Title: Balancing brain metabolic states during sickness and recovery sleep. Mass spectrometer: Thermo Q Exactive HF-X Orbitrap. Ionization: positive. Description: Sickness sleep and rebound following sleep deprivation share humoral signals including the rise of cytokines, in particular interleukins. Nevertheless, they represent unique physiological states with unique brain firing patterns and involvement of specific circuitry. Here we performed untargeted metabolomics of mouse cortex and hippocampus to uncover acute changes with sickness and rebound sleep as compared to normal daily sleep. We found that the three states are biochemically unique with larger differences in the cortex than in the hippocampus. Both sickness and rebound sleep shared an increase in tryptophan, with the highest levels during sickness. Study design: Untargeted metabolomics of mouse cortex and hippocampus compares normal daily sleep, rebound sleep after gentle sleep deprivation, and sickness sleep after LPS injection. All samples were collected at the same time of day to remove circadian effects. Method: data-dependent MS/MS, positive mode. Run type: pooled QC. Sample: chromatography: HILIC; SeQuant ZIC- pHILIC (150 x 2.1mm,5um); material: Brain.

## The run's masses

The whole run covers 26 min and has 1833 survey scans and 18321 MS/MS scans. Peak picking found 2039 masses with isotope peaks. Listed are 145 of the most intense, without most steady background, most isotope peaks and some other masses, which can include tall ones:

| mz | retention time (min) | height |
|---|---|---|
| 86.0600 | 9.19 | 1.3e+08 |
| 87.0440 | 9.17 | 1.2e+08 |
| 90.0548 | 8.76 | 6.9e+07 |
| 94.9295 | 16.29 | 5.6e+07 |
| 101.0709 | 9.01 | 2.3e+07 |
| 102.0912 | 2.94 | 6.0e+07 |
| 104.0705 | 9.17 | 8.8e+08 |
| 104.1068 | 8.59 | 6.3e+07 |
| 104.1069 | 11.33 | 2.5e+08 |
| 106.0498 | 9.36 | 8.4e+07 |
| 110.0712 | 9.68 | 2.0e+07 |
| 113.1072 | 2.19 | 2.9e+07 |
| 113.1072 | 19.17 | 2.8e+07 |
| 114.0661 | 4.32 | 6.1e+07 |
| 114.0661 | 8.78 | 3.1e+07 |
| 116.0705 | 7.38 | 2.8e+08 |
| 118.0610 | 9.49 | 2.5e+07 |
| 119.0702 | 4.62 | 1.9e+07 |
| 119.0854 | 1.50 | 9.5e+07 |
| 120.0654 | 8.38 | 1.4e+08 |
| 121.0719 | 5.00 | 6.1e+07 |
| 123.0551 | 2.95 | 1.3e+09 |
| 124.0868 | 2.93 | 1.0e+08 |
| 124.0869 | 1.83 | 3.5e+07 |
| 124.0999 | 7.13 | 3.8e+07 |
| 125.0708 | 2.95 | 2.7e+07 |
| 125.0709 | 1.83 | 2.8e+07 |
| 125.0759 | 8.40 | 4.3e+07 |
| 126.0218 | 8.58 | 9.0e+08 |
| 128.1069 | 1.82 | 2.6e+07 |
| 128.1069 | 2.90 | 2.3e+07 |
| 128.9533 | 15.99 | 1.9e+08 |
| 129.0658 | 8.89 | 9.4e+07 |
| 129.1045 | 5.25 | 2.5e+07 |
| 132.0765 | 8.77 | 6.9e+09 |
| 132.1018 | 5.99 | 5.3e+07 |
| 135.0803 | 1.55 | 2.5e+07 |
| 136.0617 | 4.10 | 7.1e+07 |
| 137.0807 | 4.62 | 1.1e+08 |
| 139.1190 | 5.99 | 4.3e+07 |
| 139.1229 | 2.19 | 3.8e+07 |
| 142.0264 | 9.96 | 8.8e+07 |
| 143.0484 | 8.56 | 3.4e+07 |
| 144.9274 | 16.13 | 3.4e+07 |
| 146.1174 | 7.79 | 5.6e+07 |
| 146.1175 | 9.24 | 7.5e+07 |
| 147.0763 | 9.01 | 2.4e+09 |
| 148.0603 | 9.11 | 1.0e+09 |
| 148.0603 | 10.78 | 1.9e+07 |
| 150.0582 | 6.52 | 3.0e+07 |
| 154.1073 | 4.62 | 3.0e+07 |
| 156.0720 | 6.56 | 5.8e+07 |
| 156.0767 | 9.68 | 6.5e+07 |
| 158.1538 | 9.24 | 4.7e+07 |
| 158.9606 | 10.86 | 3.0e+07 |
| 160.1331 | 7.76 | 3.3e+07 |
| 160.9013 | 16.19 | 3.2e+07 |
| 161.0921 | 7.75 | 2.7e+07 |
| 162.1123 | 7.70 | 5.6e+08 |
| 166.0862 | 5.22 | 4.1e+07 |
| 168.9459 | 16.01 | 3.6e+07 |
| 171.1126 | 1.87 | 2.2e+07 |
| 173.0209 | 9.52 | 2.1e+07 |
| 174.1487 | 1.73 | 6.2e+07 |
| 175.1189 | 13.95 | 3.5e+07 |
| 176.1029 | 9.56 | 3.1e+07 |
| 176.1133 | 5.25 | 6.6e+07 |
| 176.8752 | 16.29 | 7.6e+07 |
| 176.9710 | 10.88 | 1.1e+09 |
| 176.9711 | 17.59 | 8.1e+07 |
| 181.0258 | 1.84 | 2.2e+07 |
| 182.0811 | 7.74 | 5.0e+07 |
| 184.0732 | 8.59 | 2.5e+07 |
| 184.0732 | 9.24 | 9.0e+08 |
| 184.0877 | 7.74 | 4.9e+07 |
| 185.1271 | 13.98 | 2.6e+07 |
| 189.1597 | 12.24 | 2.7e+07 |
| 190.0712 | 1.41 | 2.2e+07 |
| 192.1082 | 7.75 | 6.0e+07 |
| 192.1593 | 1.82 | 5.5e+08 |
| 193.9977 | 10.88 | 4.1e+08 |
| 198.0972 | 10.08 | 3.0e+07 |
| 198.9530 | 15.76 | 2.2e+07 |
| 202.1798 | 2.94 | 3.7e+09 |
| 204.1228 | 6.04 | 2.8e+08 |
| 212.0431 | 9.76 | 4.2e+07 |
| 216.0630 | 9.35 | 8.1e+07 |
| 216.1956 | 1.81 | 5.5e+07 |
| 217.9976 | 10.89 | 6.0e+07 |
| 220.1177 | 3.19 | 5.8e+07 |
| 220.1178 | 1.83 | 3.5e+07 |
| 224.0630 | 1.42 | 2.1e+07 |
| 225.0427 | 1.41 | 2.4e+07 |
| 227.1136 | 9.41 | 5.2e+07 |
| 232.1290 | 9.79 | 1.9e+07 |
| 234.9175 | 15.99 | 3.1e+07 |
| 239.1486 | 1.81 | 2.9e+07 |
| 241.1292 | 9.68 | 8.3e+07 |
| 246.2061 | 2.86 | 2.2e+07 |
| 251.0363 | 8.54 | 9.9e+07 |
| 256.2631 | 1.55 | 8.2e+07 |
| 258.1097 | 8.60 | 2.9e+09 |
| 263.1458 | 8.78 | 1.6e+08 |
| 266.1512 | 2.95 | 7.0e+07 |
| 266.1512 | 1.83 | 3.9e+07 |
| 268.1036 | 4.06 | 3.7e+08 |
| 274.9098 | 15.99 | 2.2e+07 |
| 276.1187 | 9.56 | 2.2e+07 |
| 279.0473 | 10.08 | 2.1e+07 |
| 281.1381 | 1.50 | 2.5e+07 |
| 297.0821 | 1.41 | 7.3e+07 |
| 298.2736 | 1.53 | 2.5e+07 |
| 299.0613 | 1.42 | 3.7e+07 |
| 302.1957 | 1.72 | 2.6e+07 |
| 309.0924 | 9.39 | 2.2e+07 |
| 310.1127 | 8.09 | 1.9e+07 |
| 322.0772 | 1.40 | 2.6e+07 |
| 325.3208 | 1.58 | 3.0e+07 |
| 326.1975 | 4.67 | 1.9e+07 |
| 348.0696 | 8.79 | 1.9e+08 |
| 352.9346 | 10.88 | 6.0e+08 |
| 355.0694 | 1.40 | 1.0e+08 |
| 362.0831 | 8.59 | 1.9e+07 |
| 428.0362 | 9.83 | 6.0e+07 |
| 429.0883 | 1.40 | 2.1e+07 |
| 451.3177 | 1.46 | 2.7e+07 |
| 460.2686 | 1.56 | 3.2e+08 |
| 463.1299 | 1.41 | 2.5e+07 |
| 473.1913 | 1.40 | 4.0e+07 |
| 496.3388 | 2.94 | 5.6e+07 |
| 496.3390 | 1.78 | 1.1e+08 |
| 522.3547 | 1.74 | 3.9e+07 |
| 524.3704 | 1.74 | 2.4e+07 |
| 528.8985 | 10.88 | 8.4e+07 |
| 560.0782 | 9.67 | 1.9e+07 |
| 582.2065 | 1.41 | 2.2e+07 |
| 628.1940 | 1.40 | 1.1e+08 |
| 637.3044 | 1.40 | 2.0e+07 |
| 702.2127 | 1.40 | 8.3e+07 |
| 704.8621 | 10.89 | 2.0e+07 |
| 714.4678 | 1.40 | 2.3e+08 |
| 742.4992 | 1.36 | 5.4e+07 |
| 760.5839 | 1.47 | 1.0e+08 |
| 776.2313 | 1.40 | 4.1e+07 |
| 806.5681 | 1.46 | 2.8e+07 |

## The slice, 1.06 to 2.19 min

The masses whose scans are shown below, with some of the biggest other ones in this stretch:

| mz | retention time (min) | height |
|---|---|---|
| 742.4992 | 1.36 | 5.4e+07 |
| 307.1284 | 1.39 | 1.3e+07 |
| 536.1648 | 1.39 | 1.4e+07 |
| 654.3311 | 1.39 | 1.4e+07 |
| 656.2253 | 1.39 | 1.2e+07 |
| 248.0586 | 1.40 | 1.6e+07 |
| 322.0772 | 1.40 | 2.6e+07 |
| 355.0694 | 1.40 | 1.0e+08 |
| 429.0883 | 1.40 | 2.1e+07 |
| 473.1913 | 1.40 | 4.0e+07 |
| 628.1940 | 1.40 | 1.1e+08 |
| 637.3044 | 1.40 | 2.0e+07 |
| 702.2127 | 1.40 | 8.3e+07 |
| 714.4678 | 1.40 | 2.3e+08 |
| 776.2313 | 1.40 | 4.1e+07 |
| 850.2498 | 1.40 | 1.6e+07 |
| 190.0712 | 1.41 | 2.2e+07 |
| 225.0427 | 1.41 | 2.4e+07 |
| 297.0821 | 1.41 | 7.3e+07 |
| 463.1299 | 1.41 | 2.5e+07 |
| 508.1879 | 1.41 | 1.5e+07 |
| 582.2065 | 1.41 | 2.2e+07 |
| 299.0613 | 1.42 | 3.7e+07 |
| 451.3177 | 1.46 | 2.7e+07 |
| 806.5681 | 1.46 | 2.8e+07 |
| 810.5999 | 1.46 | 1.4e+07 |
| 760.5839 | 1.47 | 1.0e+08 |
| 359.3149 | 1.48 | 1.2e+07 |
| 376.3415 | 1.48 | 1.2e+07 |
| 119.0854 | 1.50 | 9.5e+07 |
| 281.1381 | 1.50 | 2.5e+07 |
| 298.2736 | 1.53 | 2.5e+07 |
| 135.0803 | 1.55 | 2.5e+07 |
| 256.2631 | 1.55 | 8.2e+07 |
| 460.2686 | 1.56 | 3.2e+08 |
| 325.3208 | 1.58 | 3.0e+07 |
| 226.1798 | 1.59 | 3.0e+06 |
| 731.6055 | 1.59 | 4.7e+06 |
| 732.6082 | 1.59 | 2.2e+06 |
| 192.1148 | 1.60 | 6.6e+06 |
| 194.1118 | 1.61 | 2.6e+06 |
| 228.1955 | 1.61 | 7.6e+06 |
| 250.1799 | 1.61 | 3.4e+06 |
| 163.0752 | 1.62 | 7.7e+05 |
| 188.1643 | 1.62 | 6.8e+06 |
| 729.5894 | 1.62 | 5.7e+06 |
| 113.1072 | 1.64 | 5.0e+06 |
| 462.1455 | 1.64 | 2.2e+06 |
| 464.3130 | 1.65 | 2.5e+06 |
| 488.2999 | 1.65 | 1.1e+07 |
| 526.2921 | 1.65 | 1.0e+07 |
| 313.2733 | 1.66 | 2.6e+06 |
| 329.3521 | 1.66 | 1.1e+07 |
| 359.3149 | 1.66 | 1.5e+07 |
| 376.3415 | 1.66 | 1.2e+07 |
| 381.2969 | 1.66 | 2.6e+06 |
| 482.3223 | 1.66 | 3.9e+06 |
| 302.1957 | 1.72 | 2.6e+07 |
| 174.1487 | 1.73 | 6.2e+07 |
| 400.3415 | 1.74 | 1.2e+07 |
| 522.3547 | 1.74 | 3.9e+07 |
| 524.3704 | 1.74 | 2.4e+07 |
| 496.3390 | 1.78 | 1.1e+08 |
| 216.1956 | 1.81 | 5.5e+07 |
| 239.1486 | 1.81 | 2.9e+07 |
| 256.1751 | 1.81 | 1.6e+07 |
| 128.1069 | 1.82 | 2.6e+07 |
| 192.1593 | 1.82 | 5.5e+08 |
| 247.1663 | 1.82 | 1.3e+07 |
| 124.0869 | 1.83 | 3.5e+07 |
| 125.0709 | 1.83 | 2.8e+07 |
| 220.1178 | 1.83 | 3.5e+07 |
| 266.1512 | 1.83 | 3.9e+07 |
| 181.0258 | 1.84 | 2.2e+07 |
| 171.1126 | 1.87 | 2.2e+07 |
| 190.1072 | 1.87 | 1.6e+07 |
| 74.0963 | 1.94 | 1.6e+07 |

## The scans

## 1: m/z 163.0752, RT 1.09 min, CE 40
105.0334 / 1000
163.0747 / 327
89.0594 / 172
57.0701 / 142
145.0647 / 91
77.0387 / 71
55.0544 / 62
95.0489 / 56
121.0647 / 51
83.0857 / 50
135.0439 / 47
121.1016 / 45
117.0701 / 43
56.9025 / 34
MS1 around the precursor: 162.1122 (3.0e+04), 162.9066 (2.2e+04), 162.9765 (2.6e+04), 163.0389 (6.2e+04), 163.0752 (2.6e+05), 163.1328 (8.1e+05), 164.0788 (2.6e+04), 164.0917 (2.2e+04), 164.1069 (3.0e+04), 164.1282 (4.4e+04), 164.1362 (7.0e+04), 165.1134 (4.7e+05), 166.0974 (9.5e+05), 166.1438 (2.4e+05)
Ion formula C10H11O2+; adduct and structure open.
Ranked candidates for C10H10O2 [M+H]+:
Benzoylacetone, CC(=O)CC(=O)c1ccccc1 (0.19)
none of these (0.81)
Assigned peaks:
55.0544: C4H7+ (loss of C6H4O2)
77.0387: C6H5+ (loss of C4H6O2)
95.0489: C6H7O+ (loss of C4H4O)
105.0334: C7H5O+ (loss of C3H6O)
117.0701: C9H9+ (loss of CH2O2)
121.0647: C8H9O+ (loss of C2H2O)
135.0439: C8H7O2+ (loss of C2H4)
145.0647: C10H9O+ (loss of H2O)
163.0747: precursor

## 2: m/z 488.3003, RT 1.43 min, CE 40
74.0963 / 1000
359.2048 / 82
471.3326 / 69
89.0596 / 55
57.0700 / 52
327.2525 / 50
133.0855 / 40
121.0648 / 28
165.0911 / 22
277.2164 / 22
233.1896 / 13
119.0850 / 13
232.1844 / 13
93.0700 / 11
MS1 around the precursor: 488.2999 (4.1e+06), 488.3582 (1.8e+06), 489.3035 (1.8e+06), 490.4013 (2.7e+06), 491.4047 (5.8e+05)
Tentative formulas, best first: C28H42NO6+, score 0.89. Assuming C28H42NO6+: assigned product ions: 327.2525 C19H35O4+, 74.0963 C4H12N+, 57.0700 C4H9+. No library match.

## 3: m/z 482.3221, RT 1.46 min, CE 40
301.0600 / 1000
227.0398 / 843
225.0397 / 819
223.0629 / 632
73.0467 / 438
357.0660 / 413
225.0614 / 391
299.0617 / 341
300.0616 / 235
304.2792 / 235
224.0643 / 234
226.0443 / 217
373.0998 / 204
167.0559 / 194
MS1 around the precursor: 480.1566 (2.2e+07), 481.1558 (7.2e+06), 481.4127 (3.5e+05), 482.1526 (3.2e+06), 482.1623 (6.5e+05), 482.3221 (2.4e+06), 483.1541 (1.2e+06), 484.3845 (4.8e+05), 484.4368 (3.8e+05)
Reads as siloxane background ion. The spectrum may be mixed.

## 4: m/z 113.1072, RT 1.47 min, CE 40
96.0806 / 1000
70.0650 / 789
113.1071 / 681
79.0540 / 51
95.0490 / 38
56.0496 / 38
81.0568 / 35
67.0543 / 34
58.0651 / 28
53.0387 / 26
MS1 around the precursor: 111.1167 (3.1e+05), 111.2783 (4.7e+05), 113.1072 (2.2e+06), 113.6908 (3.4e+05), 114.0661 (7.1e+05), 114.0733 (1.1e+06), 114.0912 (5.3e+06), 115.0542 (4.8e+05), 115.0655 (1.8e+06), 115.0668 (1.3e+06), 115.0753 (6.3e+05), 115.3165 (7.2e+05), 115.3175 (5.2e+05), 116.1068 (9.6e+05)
Ion formula C6H13N2+; adduct and structure open.
Assigned peaks:
70.0650: C4H8N+ (loss of C2H5N)
96.0806: C6H10N+ (loss of NH3)
113.1071: precursor

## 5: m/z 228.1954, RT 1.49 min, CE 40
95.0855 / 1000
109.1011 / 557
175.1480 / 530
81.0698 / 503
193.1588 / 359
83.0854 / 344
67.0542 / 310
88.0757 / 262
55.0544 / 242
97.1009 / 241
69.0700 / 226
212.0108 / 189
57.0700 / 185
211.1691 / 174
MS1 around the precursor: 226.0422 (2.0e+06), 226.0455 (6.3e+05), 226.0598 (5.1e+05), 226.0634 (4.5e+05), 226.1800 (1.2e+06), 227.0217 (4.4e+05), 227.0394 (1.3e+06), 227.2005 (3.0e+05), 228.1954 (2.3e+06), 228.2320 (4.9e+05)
Ion formula C13H26NO2+; adduct and structure open.
Assigned peaks:
55.0544: C4H7+ (loss of C9H19NO2)
57.0700: C4H9+ (loss of C9H17NO2)
67.0542: C5H7+ (loss of C8H19NO2)
69.0700: C5H9+ (loss of C8H17NO2)
81.0698: C6H9+ (loss of C7H17NO2)
83.0854: C6H11+ (loss of C7H15NO2)
88.0757: C4H10NO+ (loss of C9H16O)
95.0855: C7H11+ (loss of C6H15NO2)
97.1009: C7H13+ (loss of C6H13NO2)
109.1011: C8H13+ (loss of C5H13NO2)
175.1480: C13H19+ (loss of 2 H2O + NH3)
193.1588: C13H21O+ (loss of H2O + NH3)
211.1691: C13H23O2+ (loss of NH3)

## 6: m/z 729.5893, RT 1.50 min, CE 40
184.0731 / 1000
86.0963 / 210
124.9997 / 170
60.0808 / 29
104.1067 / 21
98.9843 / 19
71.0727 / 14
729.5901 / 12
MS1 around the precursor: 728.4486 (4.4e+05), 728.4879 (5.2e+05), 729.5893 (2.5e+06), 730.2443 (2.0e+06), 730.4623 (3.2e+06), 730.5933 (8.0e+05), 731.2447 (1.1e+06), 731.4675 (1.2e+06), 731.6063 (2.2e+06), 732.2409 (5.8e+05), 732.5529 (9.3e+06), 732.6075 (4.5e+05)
SM 36:2;O2, C41H81N2O6P, [M+H]+; sphingomyelin by its class-specific fragments.
Assigned peaks:
86.0963: C5H12N+
124.9997: C2H6O4P+
184.0731: C5H15NO4P+
729.5901: precursor

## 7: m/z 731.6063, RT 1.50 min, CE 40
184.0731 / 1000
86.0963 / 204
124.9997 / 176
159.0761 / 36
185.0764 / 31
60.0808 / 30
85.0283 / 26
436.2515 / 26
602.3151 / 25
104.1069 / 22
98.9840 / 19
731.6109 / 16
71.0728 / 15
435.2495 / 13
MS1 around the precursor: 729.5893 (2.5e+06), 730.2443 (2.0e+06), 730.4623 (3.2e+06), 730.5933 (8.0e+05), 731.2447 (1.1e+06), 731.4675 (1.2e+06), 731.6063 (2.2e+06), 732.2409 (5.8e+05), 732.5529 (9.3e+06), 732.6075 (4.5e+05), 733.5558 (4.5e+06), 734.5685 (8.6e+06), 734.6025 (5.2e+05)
Ion formula C41H84N2O6P+; adduct and structure open.
Assigned peaks:
86.0963: C5H12N+
124.9997: C2H6O4P+
184.0731: C5H15NO4P+
731.6109: precursor

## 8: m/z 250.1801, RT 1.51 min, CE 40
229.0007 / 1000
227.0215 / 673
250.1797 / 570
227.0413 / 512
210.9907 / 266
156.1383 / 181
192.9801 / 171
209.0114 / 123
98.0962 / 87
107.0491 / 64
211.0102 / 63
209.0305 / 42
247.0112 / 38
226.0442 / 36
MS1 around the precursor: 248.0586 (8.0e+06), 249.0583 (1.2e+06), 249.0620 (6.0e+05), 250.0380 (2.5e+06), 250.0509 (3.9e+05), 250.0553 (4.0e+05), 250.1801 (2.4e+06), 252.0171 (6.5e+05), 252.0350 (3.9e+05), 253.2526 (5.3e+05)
Ion formula C15H24NO2+; adduct and structure open. A better scan would help confirm this. Some main peaks are unassigned, so the spectrum may be mixed. The spectrum may be mixed.

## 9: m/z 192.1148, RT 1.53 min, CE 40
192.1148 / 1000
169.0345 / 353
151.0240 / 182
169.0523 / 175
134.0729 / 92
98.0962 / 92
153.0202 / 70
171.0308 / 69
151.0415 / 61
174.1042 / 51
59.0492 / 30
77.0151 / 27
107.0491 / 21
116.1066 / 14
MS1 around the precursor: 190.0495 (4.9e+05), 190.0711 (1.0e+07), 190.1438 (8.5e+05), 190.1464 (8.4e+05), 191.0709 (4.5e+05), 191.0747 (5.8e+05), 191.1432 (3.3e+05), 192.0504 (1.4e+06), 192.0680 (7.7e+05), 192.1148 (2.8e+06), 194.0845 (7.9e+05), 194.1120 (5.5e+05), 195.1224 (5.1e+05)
Ion formula probably C9H19ClNO+.

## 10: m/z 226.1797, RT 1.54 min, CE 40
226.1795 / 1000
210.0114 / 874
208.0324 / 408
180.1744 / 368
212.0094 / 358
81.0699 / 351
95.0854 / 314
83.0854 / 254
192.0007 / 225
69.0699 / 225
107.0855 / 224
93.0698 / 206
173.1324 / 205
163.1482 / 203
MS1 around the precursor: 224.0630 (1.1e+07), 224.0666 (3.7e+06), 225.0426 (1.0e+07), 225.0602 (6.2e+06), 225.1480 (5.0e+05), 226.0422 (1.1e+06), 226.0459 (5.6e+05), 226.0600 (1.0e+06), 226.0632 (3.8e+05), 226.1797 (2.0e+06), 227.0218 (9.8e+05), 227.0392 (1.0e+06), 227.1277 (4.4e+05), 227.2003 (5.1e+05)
Ion formula probably C13H24NO2+. The spectrum may be mixed.
Assigned peaks:
69.0699: C5H9+ (loss of C8H15NO2)
81.0699: C6H9+ (loss of C7H15NO2)
83.0854: C6H11+ (loss of C7H13NO2)
93.0698: C7H9+ (loss of C6H15NO2)
95.0854: C7H11+ (loss of C6H13NO2)
107.0855: C8H11+ (loss of C5H13NO2)
163.1482: C12H19+ (loss of CH5NO2)
173.1324: C13H17+ (loss of 2 H2O + NH3)
180.1744: C12H22N+ (loss of CH2O2)
226.1795: precursor

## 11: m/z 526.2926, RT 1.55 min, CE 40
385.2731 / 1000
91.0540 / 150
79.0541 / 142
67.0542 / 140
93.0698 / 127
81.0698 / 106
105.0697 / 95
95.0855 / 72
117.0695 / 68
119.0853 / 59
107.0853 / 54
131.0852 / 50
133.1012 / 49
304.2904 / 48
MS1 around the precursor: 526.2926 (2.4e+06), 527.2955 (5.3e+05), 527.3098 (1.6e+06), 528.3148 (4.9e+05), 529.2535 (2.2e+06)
Fragments are those of a lysophosphatidylethanolamine. Mass fits LPE 22:6, C27H44NO7P, as [M+H]+.
Assigned peaks:
67.0542: C5H7+
79.0541: C6H7+
81.0698: C6H9+
91.0540: C7H7+
93.0698: C7H9+
95.0855: C7H11+
105.0697: C8H9+
107.0853: C8H11+
117.0695: C9H9+
119.0853: C9H11+
131.0852: C10H11+
133.1012: C10H13+
385.2731: C25H37O3+ (loss of C2H8NO4P)

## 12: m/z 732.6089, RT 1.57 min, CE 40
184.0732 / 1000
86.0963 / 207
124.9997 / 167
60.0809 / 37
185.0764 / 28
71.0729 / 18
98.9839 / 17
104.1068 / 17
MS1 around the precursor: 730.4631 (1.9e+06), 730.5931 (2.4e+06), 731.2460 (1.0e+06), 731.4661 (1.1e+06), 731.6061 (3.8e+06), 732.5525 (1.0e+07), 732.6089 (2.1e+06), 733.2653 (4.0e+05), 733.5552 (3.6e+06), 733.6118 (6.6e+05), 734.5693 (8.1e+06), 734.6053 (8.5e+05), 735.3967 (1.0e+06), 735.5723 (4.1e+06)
Ion formula C41H84N2O6P+; adduct and structure open. What was isolated is the M+1 isotope of that ion. The spectrum may be mixed.

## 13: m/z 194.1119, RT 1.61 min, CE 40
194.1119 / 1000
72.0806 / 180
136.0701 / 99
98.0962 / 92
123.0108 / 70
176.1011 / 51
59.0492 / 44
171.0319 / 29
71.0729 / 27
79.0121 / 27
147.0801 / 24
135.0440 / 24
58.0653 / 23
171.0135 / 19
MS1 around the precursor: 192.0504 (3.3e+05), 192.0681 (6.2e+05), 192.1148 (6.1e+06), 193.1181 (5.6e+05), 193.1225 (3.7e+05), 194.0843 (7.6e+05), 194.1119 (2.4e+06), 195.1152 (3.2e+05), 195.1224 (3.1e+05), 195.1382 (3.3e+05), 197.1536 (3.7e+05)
Likely formula C9H18ClNO ([M+H]+, ion C9H19ClNO+). What was isolated is the M+2 isotope of that ion.

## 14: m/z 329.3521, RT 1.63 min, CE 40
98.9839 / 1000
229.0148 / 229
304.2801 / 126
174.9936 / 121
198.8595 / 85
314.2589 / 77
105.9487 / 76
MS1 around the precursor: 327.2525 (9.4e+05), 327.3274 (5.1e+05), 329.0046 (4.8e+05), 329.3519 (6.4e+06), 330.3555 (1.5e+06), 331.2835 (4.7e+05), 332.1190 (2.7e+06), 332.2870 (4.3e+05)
Ion formula C20H45N2O+; adduct and structure open. This ion alone may not settle the call. Some main peaks are unassigned, so the spectrum may be mixed.

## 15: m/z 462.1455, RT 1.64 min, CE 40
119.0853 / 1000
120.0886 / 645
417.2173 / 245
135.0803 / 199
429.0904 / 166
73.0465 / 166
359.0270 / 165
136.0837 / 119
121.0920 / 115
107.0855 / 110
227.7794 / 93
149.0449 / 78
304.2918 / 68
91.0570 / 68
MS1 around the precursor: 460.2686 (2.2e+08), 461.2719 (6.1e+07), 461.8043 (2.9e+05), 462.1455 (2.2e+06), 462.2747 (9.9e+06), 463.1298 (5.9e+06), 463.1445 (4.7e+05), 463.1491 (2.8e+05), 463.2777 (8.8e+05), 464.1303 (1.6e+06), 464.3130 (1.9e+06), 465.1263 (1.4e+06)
Reads as siloxane background ion. A better scan would help confirm this. The spectrum may be mixed.

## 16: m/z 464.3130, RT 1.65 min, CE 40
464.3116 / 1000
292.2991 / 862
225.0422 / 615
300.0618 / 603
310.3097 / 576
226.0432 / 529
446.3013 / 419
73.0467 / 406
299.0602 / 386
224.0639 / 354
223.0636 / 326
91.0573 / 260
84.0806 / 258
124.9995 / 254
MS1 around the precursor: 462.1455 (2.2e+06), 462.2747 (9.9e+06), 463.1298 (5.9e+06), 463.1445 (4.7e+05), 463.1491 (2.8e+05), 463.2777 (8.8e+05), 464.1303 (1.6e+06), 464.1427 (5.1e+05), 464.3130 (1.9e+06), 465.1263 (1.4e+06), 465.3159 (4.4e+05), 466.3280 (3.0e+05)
Ion formula C23H47NO6P+; adduct and structure open. A better scan would help confirm this. The spectrum may be mixed.

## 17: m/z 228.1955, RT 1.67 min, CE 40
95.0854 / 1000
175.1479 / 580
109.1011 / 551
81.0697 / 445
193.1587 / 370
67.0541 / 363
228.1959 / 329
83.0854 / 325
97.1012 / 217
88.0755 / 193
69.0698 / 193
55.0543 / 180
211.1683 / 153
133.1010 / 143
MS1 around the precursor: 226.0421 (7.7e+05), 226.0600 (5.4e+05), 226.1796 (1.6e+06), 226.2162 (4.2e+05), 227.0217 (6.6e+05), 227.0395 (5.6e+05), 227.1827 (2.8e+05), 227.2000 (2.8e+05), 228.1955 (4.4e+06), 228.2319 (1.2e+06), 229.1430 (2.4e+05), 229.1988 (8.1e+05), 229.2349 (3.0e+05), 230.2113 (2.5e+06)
Ion formula C13H26NO2+; adduct and structure open.
Assigned peaks:
55.0543: C4H7+ (loss of C9H19NO2)
67.0541: C5H7+ (loss of C8H19NO2)
69.0698: C5H9+ (loss of C8H17NO2)
81.0697: C6H9+ (loss of C7H17NO2)
83.0854: C6H11+ (loss of C7H15NO2)
88.0755: C4H10NO+ (loss of C9H16O)
95.0854: C7H11+ (loss of C6H15NO2)
97.1012: C7H13+ (loss of C6H13NO2)
109.1011: C8H13+ (loss of C5H13NO2)
133.1010: C10H13+
175.1479: C13H19+ (loss of 2 H2O + NH3)
193.1587: C13H21O+ (loss of H2O + NH3)
211.1683: C13H23O2+ (loss of NH3)
228.1959: precursor

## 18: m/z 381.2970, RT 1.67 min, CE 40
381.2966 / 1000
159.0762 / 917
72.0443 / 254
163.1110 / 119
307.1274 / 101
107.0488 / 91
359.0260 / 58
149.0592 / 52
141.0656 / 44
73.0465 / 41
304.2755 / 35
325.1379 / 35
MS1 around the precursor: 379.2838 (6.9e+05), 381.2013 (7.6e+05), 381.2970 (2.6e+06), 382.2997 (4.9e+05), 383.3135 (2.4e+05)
Ion formula probably C21H42NaO4+. This ion alone may not settle the call. Some main peaks are unassigned, so the spectrum may be mixed.

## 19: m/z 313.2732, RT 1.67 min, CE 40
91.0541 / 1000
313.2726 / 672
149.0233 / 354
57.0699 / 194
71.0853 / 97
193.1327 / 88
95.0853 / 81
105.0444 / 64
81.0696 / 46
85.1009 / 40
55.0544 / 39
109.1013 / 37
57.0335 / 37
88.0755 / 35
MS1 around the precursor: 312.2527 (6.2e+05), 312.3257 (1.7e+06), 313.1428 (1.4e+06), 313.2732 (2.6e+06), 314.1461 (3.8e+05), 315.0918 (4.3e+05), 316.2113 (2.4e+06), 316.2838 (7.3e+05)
A weak lead: MG 16:0, C19H38O4, [M+H-H2O]+.
Assigned peaks:
57.0699: C4H9+
71.0853: C5H11+
81.0696: C6H9+
85.1009: C6H13+
91.0541: C7H7+
95.0853: C7H11+
313.2726: precursor

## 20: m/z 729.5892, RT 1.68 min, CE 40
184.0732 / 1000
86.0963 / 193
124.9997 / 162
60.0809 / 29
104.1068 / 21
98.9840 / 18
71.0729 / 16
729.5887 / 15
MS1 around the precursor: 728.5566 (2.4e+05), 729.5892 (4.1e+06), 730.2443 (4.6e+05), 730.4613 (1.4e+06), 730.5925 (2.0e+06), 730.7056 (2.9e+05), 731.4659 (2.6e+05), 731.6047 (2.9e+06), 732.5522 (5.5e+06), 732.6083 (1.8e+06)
Lipid: SM 36:2;O2 (C41H81N2O6P, [M+H]+).
Assigned peaks:
86.0963: C5H12N+
124.9997: C2H6O4P+
184.0732: C5H15NO4P+
729.5887: precursor

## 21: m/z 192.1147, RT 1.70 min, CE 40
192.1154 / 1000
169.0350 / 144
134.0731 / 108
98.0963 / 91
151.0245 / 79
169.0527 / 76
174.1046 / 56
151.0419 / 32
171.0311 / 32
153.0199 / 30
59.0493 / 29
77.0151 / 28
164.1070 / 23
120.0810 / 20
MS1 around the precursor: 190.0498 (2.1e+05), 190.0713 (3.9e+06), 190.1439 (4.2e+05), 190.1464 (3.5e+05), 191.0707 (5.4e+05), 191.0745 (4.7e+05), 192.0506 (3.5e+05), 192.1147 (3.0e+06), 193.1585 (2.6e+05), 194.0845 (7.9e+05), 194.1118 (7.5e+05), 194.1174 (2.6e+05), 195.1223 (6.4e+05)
Ion formula probably C9H19ClNO+.

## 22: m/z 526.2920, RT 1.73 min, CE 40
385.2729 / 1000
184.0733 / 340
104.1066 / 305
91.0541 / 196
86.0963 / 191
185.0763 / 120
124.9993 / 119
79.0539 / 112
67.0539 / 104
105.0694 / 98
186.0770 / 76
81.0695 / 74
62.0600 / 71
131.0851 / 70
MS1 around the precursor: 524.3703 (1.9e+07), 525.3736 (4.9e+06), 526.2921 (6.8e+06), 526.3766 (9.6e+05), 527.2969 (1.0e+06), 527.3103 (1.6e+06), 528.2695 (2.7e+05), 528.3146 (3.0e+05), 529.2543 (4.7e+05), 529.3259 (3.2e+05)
Ion formula C27H45NO7P+; adduct and structure open.
Assigned peaks:
62.0600: C2H8NO+
67.0539: C5H7+
79.0539: C6H7+
81.0695: C6H9+
86.0963: C5H12N+
91.0541: C7H7+
104.1066: C5H14NO+
105.0694: C8H9+
124.9993: C2H6O4P+
131.0851: C10H11+
184.0733: C5H15NO4P+
385.2729: C25H37O3+ (loss of C2H8NO4P)

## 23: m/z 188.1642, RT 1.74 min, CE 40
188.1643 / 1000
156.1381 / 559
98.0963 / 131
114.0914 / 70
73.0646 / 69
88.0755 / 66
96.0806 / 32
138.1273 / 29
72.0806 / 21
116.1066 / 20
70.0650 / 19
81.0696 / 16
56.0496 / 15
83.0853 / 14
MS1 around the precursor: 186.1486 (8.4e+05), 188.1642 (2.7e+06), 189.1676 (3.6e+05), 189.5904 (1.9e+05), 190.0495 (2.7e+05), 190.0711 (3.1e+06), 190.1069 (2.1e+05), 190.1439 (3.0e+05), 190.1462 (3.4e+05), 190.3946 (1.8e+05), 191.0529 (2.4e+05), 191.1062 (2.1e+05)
Ion formula C10H22NO2+; adduct and structure open.
Assigned peaks:
73.0646: C4H9O+ (loss of C6H13NO)
88.0755: C4H10NO+ (loss of C6H12O)
96.0806: C6H10N+
98.0963: C6H12N+ (loss of C4H10O2)
114.0914: C6H12NO+ (loss of C4H10O)
138.1273: C9H16N+
156.1381: C9H18NO+ (loss of CH4O)
188.1643: precursor

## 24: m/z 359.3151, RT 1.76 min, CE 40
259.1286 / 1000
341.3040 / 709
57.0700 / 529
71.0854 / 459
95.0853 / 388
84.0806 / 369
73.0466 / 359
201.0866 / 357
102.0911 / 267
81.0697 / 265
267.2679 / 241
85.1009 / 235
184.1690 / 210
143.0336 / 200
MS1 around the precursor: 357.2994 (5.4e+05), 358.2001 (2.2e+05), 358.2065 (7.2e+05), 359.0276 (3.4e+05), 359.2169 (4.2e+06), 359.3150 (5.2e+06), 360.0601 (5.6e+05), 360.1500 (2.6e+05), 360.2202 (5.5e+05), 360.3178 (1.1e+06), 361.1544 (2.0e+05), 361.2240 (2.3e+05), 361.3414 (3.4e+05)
Comes out with scan 18, and the two masses fit one molecule, C21H42O4, as [M+Na]+ there and [M+H]+ here. From this scan alone: Losses from the precursor: H2O to 341.3040. Fragments with one fitting formula: 143.0336 C6H7O4+, 102.0911 C5H12NO+, 95.0853 C7H11+, 85.1009 C6H13+, 84.0806 C5H10N+, 81.0697 C6H9+, 71.0854 C5H11+, 57.0700 C4H9+. Commonly read as 84.0806 (lysine or pipecolate immonium), though other structures fit. Formula: undetermined. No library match.

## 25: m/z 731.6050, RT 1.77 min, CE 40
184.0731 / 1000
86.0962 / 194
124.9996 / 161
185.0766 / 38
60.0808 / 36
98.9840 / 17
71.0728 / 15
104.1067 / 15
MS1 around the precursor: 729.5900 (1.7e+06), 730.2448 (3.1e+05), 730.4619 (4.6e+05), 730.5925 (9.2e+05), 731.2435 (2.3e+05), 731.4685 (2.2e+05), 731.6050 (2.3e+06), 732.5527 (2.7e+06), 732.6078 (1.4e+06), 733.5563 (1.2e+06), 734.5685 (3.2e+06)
SM 36:1;O2, C41H83N2O6P, [M+H]+; sphingomyelin by its class-specific fragments.
Assigned peaks:
86.0962: C5H12N+
124.9996: C2H6O4P+
184.0731: C5H15NO4P+

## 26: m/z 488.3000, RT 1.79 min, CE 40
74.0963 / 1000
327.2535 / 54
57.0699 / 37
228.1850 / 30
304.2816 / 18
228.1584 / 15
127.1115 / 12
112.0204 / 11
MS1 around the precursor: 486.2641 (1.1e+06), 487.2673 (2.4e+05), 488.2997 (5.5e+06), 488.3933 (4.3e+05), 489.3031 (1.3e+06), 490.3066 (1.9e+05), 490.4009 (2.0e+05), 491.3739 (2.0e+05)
Level 4: C28H42NO6+.
Assigned peaks:
74.0963: C4H12N+
327.2535: C19H35O4+ (loss of C9H7NO2)

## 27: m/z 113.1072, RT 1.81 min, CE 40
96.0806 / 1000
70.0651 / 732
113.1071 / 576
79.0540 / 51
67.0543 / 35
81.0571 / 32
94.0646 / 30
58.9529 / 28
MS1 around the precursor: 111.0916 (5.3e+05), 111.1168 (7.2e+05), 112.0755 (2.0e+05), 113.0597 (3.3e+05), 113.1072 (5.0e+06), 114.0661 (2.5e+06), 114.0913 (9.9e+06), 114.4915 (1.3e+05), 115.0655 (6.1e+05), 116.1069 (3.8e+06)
Ion formula C6H13N2+; adduct and structure open.
Assigned peaks:
70.0651: C4H8N+ (loss of C2H5N)
96.0806: C6H10N+ (loss of NH3)
113.1071: precursor

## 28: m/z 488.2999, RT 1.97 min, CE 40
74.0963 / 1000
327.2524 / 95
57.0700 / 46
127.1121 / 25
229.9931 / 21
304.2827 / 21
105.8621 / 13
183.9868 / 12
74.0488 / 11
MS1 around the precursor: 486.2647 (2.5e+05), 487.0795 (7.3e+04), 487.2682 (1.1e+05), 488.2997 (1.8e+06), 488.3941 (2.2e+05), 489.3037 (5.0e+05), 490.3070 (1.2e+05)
Tentative formulas, best first: C28H42NO6+, score 0.90. Assuming C28H42NO6+: peaks explained: 327.2524 C19H35O4+, 74.0963 C4H12N+, 57.0700 C4H9+. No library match.

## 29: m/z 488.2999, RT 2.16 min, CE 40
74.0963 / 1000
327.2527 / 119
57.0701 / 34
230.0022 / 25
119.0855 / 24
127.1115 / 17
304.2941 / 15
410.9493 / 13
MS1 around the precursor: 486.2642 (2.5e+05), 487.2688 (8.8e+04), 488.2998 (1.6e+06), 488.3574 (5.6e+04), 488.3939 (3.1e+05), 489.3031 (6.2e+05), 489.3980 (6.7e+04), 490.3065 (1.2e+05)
The ion is best explained as C28H42NO6+.
Assigned peaks:
74.0963: C4H12N+
327.2527: C19H35O4+ (loss of C9H7NO2)

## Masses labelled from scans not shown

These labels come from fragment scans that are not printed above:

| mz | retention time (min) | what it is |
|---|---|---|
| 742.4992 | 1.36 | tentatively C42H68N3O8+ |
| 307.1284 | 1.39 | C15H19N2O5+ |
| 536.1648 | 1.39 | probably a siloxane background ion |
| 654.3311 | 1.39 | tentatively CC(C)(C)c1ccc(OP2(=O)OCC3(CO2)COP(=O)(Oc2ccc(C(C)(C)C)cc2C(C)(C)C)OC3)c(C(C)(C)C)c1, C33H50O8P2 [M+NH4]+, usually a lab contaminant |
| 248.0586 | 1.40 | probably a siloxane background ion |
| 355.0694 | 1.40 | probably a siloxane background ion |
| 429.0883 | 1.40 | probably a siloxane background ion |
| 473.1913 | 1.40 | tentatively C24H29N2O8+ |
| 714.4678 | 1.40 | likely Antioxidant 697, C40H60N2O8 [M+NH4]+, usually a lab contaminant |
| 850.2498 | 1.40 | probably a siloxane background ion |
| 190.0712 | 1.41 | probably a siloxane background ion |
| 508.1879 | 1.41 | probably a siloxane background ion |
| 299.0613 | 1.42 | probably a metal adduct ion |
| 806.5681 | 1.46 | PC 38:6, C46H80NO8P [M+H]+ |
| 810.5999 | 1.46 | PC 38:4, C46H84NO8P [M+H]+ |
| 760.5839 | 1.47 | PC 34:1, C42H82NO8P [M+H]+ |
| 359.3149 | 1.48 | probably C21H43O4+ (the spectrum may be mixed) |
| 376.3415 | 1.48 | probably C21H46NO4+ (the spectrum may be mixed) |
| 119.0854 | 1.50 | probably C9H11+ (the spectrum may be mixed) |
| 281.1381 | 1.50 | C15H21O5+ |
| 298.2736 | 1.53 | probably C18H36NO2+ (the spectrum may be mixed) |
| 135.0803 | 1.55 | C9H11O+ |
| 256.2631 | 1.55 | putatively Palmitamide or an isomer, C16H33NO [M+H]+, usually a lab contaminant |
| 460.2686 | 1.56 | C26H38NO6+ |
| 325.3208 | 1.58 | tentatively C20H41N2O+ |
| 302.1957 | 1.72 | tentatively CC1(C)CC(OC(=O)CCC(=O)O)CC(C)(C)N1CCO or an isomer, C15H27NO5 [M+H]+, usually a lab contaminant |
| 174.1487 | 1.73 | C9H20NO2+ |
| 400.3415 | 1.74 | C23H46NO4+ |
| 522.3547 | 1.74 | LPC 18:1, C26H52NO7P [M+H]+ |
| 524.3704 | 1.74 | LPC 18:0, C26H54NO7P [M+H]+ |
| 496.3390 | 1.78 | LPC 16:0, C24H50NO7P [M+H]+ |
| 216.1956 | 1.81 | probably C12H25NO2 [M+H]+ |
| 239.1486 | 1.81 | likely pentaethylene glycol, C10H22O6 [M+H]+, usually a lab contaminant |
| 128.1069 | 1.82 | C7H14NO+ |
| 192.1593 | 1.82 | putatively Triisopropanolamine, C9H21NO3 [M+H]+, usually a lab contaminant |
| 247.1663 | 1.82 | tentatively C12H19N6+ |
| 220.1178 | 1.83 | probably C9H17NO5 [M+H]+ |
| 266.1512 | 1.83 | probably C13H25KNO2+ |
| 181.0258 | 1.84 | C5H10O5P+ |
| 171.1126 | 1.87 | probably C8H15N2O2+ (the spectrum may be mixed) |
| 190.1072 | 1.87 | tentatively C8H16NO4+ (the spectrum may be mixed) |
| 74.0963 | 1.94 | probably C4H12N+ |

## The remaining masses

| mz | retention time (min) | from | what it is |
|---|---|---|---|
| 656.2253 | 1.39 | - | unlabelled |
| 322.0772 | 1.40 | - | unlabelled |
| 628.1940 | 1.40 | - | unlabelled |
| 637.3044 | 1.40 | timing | probably [M+H]+ of the molecule that gives 654.3311 (C33H50O8P2), usually a lab contaminant |
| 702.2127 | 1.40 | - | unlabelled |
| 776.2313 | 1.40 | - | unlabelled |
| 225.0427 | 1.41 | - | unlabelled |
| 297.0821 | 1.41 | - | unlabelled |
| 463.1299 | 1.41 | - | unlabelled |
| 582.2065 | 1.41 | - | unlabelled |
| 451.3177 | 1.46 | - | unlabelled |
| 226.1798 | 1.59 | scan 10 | tentatively C13H24NO2+ (the spectrum may be mixed) |
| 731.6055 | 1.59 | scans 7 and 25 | SM 36:1;O2, C41H83N2O6P [M+H]+ |
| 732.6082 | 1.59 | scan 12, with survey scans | probably an isotope peak of 731.6055 |
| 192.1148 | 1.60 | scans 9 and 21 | tentatively C9H19ClNO+ |
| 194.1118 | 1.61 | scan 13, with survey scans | probably an isotope peak of 192.1148 |
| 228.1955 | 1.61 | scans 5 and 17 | C13H26NO2+ |
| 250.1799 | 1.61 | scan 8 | probably C15H24NO2+ (the spectrum may be mixed) |
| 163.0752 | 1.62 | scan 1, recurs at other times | C10H11O2+ (perhaps background, or a peak's tail) |
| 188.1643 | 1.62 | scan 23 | C10H22NO2+ |
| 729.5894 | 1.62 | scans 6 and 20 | SM 36:2;O2, C41H81N2O6P [M+H]+ |
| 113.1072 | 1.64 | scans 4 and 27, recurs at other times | C6H13N2+ (perhaps background, or a peak's tail) |
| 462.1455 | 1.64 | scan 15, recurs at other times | probably a siloxane background ion (perhaps background, or a peak's tail) |
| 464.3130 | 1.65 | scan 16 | probably C23H47NO6P+ (the spectrum may be mixed) |
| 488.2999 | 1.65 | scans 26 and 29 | C28H42NO6+ |
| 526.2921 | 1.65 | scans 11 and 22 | LPE 22:6, C27H44NO7P [M+H]+ |
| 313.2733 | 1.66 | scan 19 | tentatively MG 16:0, C19H38O4 [M+H-H2O]+ |
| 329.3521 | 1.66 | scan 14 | probably C20H45N2O+ (the spectrum may be mixed) |
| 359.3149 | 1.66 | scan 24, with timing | probably [M+H]+ of the molecule that gives 381.2969 (tentatively C21H42O4) |
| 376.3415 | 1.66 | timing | probably [M+NH4]+ of the molecule that gives 381.2969 (tentatively C21H42O4) |
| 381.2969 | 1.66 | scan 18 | tentatively C21H42NaO4+ (the spectrum may be mixed), which with 359.3149 and 376.3415 fits [M+Na]+ of C21H42O4 |
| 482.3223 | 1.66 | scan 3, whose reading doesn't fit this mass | unlabelled |
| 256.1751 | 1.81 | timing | probably [M+NH4]+ of the molecule that gives 239.1486 (likely pentaethylene glycol), usually a lab contaminant |
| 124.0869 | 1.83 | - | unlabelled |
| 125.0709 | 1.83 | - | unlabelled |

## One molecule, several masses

- At 1.39 min, 2 masses probably come from one molecule, tentatively CC(C)(C)c1ccc(OP2(=O)OCC3(CO2)COP(=O)(Oc2ccc(C(C)(C)C)cc2C(C)(C)C)OC3)c(C(C)(C)C)c1 (C33H50O8P2), usually a lab contaminant: 654.3311 [M+NH4]+ and 637.3044 [M+H]+.
- At 1.66 min, 3 masses probably come from one molecule, C21H42O4: 381.2969 [M+Na]+, 359.3149 [M+H]+ and 376.3415 [M+NH4]+.
- At 1.81 min, 2 masses probably come from one molecule, likely pentaethylene glycol (C10H22O6), usually a lab contaminant: 239.1486 [M+H]+ and 256.1751 [M+NH4]+.